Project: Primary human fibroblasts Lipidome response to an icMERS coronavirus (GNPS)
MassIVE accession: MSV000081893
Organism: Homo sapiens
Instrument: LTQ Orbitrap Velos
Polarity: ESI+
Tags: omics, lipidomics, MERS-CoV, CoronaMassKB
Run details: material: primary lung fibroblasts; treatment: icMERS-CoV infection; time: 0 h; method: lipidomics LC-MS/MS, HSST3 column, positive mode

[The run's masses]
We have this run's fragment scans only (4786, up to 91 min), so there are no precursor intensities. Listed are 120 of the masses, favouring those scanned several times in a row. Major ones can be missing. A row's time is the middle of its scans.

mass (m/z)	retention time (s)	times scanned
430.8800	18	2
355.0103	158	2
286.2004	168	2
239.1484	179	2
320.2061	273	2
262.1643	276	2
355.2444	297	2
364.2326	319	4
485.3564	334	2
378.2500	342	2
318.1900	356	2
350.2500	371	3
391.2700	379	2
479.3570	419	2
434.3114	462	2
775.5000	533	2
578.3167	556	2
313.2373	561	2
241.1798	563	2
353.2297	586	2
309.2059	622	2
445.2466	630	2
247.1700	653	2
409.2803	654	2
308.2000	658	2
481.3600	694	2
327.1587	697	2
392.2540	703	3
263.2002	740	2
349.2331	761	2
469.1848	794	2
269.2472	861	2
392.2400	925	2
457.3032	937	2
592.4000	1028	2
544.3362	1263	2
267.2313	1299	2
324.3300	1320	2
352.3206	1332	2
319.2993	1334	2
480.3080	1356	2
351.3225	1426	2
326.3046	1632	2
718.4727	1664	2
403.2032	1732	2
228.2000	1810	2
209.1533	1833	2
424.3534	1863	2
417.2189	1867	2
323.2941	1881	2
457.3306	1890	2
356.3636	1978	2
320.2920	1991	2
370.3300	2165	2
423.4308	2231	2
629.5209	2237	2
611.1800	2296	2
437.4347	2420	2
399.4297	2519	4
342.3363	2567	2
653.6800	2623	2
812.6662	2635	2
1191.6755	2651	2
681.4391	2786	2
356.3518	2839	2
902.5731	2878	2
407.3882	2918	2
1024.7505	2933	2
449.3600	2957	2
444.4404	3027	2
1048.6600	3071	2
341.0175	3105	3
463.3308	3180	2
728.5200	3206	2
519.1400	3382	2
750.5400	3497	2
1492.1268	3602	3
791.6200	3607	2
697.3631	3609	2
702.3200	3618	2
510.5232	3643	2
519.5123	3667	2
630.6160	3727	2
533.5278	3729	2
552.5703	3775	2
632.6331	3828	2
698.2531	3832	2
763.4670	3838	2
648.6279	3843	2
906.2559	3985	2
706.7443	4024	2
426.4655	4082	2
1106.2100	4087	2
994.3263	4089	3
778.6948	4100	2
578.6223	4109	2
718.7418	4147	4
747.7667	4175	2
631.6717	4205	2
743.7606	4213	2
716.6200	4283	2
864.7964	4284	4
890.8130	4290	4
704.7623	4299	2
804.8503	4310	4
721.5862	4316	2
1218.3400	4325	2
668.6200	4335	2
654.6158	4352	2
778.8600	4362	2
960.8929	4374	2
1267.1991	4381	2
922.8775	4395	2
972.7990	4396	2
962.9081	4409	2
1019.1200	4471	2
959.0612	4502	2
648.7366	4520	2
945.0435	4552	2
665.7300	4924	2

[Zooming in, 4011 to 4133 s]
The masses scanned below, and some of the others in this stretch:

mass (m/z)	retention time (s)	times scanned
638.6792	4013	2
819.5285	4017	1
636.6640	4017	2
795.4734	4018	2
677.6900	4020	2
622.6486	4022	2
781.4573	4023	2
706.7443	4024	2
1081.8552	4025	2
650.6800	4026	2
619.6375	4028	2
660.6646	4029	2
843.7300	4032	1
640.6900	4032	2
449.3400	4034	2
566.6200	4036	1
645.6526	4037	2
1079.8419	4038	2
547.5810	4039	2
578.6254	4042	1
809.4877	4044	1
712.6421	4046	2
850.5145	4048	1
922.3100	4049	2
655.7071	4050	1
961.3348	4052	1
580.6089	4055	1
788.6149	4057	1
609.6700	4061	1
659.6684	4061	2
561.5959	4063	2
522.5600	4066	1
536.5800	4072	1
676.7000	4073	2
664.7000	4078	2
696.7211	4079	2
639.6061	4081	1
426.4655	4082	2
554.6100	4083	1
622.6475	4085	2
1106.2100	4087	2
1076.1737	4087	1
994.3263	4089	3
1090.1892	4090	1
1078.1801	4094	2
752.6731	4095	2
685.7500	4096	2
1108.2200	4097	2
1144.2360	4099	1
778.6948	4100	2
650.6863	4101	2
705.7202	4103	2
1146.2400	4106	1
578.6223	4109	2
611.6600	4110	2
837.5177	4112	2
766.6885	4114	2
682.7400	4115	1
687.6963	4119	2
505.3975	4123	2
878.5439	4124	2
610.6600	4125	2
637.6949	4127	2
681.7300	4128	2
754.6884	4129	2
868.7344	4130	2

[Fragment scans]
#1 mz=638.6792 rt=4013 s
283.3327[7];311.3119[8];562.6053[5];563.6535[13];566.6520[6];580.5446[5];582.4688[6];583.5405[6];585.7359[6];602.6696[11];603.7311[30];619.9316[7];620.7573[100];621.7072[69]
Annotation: Ion formula probably C42H88NO2+. A better scan would help confirm this.

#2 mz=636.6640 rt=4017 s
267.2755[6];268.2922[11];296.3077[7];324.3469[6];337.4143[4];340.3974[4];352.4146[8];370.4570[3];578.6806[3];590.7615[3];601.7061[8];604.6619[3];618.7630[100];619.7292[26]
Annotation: The ion is C42H86NO2+. A better scan would help confirm this.

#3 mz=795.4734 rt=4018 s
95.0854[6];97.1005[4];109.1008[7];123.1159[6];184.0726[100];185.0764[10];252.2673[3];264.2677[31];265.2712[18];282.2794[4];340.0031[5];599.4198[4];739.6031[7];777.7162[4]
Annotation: Low-mass fragments fit 109.1008 C8H13+, 95.0854 C7H11+. Formula: undetermined. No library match.

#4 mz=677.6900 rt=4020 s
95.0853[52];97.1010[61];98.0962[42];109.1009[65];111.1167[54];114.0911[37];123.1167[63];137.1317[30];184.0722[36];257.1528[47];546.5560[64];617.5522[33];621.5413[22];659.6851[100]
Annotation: Low-mass fragments fit 123.1167 C9H15+, 111.1167 C8H15+, 109.1009 C8H13+, 98.0962 C6H12N+, 97.1010 C7H13+, 95.0853 C7H11+. Ranked ion formulas (unconfirmed): C44H89N2O2+, score 0.20. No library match.

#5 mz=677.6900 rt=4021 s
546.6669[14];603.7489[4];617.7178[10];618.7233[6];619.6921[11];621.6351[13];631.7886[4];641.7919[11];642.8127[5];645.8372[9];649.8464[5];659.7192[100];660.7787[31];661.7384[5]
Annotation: Ion formula probably C44H89N2O2+. A better scan would help confirm this.

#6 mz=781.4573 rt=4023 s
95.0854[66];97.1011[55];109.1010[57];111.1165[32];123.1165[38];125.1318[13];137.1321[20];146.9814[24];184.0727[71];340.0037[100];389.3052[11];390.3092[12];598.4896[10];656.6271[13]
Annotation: Low-mass fragments fit 137.1321 C10H17+, 125.1318 C9H17+, 123.1165 C9H15+, 111.1165 C8H15+, 109.1010 C8H13+, 97.1011 C7H13+, 95.0854 C7H11+. Formula: undetermined. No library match.

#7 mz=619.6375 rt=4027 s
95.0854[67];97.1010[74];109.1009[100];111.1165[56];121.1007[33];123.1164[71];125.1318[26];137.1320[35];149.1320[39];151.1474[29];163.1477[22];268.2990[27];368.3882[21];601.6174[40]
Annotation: Ion C42H83O2+, likely [M+H]+ of C42H82O2; structure open.
Annotated peaks: 163.1477 C12H19+ | 151.1474 C11H19+ | 149.1320 C11H17+ | 137.1320 C10H17+ | 125.1318 C9H17+ | 123.1164 C9H15+ | 121.1007 C9H13+ | 111.1165 C8H15+ | 109.1009 C8H13+ | 97.1010 C7H13+ | 95.0854 C7H11+

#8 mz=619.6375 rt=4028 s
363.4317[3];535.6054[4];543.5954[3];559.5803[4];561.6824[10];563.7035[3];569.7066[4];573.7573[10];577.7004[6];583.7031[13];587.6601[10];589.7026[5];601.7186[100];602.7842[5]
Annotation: The ion is C42H83O2+. A better scan would help confirm this.

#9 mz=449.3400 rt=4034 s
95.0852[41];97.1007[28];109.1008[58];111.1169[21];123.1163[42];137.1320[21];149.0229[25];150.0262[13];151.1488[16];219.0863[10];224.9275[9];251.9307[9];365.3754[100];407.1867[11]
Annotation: Low-mass fragments fit 151.1488 C11H19+, 137.1320 C10H17+, 123.1163 C9H15+, 111.1169 C8H15+, 109.1008 C8H13+, 97.1007 C7H13+, 95.0852 C7H11+. Formula: undetermined. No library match.

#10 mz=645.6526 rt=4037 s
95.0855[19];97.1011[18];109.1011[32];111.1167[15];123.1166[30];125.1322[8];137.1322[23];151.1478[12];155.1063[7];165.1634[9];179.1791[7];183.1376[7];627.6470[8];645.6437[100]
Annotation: Ranked ion formulas (unconfirmed): C44H85O2+, score 0.73. If C44H85O2+: assigned ions: 627.6470 C44H83O+, 183.1376 C11H19O2+, 179.1791 C13H23+, 165.1634 C12H21+, 155.1063 C9H15O2+, 151.1478 C11H19+, 137.1322 C10H17+, 125.1322 C9H17+, 123.1166 C9H15+, 111.1167 C8H15+, 109.1011 C8H13+, 97.1011 C7H13+, 95.0855 C7H11+. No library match.

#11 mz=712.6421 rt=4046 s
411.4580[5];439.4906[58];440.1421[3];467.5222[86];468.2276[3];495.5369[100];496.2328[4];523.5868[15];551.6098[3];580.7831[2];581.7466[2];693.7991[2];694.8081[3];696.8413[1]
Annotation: The ion is C43H86NO6+. A better scan would help confirm this.

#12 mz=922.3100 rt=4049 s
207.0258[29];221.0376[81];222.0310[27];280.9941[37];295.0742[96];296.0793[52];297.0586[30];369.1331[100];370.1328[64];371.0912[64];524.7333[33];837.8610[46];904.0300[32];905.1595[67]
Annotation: Likely siloxane background ion. A better scan would help confirm this.

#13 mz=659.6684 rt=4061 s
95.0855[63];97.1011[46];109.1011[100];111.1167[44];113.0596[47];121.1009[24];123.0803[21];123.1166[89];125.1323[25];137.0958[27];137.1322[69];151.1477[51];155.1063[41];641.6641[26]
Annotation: Ranked ion formulas (unconfirmed): C45H87O2+, score 0.66. If C45H87O2+: assigned ions: 155.1063 C9H15O2+, 151.1477 C11H19+, 137.1322 C10H17+, 137.0958 C9H13O+, 125.1323 C9H17+, 123.1166 C9H15+, 123.0803 C8H11O+, 121.1009 C9H13+, 113.0596 C6H9O2+, 111.1167 C8H15+, 109.1011 C8H13+, 97.1011 C7H13+, 95.0855 C7H11+. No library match.

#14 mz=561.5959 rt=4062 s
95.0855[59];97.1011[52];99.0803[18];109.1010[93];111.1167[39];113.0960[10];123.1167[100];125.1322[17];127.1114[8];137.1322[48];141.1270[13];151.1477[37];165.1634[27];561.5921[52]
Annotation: Ion formula probably C39H77O+.
Annotated peaks: 561.5921 C39H77O+ (precursor) | 165.1634 C12H21+ | 151.1477 C11H19+ | 141.1270 C9H17O+ | 137.1322 C10H17+ | 127.1114 C8H15O+ | 125.1322 C9H17+ | 123.1167 C9H15+ | 113.0960 C7H13O+ | 111.1167 C8H15+ | 109.1010 C8H13+ | 99.0803 C6H11O+ | 97.1011 C7H13+ | 95.0855 C7H11+
Structure candidates for C39H76O [M+H]+, most likely first: nonatriacont-30-en-2-one, CCCCCCCCC=CCCCCCCCCCCCCCCCCCCCCCCCCCCCC(C)=O: 35% | not listed: 65%

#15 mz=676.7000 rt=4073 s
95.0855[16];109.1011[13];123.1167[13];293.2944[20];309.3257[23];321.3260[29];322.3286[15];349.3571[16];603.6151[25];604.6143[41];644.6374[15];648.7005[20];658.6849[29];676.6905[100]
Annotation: Low-mass fragments fit 123.1167 C9H15+, 109.1011 C8H13+, 95.0855 C7H11+. Formula: undetermined. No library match.

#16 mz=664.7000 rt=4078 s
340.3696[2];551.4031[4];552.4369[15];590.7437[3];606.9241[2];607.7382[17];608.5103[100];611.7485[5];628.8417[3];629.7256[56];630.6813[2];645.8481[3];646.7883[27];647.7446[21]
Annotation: Ion formula probably C44H90NO2+. A better scan would help confirm this. Some main peaks are unassigned, so the spectrum may be mixed.

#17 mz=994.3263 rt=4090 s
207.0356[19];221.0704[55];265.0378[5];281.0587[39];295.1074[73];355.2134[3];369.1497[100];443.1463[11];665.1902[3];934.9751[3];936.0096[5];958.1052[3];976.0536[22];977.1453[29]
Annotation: Likely siloxane background ion. A better scan would help confirm this.

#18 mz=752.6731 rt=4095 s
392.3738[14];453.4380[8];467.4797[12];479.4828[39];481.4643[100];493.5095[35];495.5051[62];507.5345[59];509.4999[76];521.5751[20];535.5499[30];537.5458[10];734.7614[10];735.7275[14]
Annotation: The ion is C46H90NO6+. A better scan would help confirm this.

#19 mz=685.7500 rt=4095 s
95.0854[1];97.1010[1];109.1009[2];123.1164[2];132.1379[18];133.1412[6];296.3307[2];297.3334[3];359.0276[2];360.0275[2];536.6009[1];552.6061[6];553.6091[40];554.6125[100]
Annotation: Likely inorganic or metal-containing ion. A better scan would help confirm this.

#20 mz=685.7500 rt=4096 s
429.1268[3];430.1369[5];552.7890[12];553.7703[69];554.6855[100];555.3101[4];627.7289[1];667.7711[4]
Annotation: Likely inorganic or metal-containing ion.

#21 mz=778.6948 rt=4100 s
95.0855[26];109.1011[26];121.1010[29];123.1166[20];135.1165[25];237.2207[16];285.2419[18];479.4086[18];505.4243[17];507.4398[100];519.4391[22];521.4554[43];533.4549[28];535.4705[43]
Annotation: Ion C48H92NO6+, likely [M+NH4]+ of C48H88O6; structure open. Likely class: Glycerolipids.
Annotated peaks: 535.4705 C34H63O4+ | 533.4549 C34H61O4+ | 521.4554 C33H61O4+ | 519.4391 C33H59O4+ | 507.4398 C32H59O4+ | 505.4243 C32H57O4+ | 479.4086 C30H55O4+ | 285.2419 C17H33O3+ | 237.2207 C16H29O+ | 135.1165 C10H15+ | 123.1166 C9H15+ | 121.1010 C9H13+ | 109.1011 C8H13+ | 95.0855 C7H11+

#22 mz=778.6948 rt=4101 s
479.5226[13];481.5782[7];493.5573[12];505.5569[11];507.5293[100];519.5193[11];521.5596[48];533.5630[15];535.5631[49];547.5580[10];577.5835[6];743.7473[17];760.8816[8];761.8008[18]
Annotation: The ion is C48H92NO6+. A better scan would help confirm this.

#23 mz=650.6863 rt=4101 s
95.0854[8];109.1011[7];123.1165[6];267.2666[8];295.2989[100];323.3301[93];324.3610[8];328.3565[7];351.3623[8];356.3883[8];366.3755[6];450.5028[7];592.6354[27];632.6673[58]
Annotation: Low-mass fragments fit 123.1165 C9H15+, 109.1011 C8H13+, 95.0854 C7H11+. Formula: undetermined. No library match.

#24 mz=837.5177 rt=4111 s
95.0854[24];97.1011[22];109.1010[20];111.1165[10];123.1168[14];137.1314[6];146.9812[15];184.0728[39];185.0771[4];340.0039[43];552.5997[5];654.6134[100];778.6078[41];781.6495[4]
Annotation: Low-mass fragments fit 123.1168 C9H15+, 111.1165 C8H15+, 109.1010 C8H13+, 97.1011 C7H13+, 95.0854 C7H11+. Formula: undetermined. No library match.

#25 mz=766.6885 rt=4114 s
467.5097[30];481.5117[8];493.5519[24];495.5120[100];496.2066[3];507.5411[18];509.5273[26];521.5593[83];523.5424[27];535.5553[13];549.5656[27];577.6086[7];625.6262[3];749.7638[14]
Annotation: The ion is C47H92NO6+. A better scan would help confirm this.

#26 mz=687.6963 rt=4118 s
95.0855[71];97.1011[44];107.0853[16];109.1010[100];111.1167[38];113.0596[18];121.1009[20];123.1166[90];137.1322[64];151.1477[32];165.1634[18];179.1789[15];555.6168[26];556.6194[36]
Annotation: Low-mass fragments fit 165.1634 C12H21+, 151.1477 C11H19+, 137.1322 C10H17+, 123.1166 C9H15+, 121.1009 C9H13+, 111.1167 C8H15+, 109.1010 C8H13+, 107.0853 C8H11+, 97.1011 C7H13+, 95.0855 C7H11+. Ranked ion formulas (unconfirmed): C47H91O2+, score 0.32. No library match.

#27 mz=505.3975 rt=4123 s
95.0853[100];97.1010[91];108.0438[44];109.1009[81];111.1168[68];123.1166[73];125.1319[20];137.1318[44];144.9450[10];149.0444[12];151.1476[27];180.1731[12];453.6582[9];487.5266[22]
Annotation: Low-mass fragments fit 151.1476 C11H19+, 125.1319 C9H17+, 123.1166 C9H15+, 111.1168 C8H15+, 109.1009 C8H13+, 97.1010 C7H13+, 95.0853 C7H11+. Ranked ion formulas (unconfirmed): C30H53N2O4+, score 0.24. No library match.

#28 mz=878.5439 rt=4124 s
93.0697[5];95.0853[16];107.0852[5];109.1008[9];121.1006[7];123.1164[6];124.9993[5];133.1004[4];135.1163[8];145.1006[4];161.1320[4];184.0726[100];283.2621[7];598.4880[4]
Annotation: Low-mass fragments fit 135.1163 C10H15+, 123.1164 C9H15+, 121.1006 C9H13+, 109.1008 C8H13+, 107.0852 C8H11+, 95.0853 C7H11+. Formula: undetermined. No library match.

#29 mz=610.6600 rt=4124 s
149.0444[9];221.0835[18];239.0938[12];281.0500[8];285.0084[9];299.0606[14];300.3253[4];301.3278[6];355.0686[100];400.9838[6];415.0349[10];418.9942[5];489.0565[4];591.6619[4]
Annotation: Likely siloxane background ion.

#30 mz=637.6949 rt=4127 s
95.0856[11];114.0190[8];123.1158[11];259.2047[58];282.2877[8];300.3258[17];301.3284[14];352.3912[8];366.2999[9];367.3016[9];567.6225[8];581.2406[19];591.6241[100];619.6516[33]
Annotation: Low-mass fragments fit 114.0190 C4H4NO3+, 95.0856 C7H11+. Formula: undetermined. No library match.

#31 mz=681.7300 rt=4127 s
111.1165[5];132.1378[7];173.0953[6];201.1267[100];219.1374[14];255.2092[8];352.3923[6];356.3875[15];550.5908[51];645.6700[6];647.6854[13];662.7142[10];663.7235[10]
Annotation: Neutral losses: H2O to 663.7235. Low-mass fragments fit 132.1378 C7H18NO+. Formula: undetermined. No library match.

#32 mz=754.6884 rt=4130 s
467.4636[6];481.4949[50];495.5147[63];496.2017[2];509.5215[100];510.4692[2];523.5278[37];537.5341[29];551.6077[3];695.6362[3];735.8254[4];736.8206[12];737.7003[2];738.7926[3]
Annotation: Ion formula probably C46H92NO6+.
Annotated peaks: 495.5147 C33H67O2+ | 481.4949 C32H65O2+

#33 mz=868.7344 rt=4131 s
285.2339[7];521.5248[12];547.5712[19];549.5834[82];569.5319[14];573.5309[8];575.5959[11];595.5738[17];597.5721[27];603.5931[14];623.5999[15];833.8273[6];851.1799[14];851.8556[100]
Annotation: Ion formula probably C55H98NO6+.
Annotated peaks: 623.5999 C40H79O4+ | 569.5319 C39H69O2+ | 521.5248 C35H69O2+

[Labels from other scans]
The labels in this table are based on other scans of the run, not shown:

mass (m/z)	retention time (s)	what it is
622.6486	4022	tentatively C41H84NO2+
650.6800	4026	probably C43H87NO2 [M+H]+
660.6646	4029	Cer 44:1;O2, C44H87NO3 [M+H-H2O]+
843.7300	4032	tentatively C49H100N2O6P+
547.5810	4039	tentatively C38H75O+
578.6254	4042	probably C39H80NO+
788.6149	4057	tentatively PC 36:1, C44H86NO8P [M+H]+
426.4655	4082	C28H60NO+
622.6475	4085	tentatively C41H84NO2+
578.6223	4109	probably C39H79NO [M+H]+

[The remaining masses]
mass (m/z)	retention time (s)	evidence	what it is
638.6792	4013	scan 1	tentatively C42H88NO2+
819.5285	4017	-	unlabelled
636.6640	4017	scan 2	probably C42H86NO2+
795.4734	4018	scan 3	unlabelled
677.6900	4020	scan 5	tentatively C44H89N2O2+
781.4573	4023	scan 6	unlabelled
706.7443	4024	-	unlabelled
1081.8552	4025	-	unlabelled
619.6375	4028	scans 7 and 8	probably C42H82O2 [M+H]+
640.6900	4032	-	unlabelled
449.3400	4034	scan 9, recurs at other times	unlabelled (perhaps background, or a peak's tail)
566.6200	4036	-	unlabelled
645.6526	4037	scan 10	unlabelled
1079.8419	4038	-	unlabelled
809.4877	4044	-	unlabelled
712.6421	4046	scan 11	probably C43H86NO6+
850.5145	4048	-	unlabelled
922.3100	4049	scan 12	probably a siloxane background ion
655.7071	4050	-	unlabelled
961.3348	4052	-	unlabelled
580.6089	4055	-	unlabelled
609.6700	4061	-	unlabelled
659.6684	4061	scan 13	unlabelled
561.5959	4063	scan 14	tentatively C39H77O+
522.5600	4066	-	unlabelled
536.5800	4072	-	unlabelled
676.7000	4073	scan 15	unlabelled
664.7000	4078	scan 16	tentatively C44H90NO2+ (the spectrum may be mixed)
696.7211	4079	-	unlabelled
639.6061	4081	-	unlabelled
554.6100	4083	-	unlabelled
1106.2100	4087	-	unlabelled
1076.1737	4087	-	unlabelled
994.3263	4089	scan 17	probably a siloxane background ion
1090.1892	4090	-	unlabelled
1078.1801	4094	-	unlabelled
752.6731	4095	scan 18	probably C46H90NO6+
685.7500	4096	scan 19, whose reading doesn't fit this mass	unlabelled
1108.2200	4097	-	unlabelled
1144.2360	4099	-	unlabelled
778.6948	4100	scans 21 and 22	probably C48H88O6 [M+NH4]+
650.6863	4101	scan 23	unlabelled
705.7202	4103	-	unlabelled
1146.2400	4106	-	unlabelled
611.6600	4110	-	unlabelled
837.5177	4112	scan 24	unlabelled
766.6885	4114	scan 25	probably C47H92NO6+
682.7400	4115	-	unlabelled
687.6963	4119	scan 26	unlabelled
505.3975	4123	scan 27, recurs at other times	unlabelled (perhaps background, or a peak's tail)
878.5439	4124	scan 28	unlabelled
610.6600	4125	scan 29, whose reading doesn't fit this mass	unlabelled
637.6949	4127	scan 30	unlabelled
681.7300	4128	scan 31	unlabelled
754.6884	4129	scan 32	tentatively C46H92NO6+
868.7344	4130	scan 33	tentatively C55H98NO6+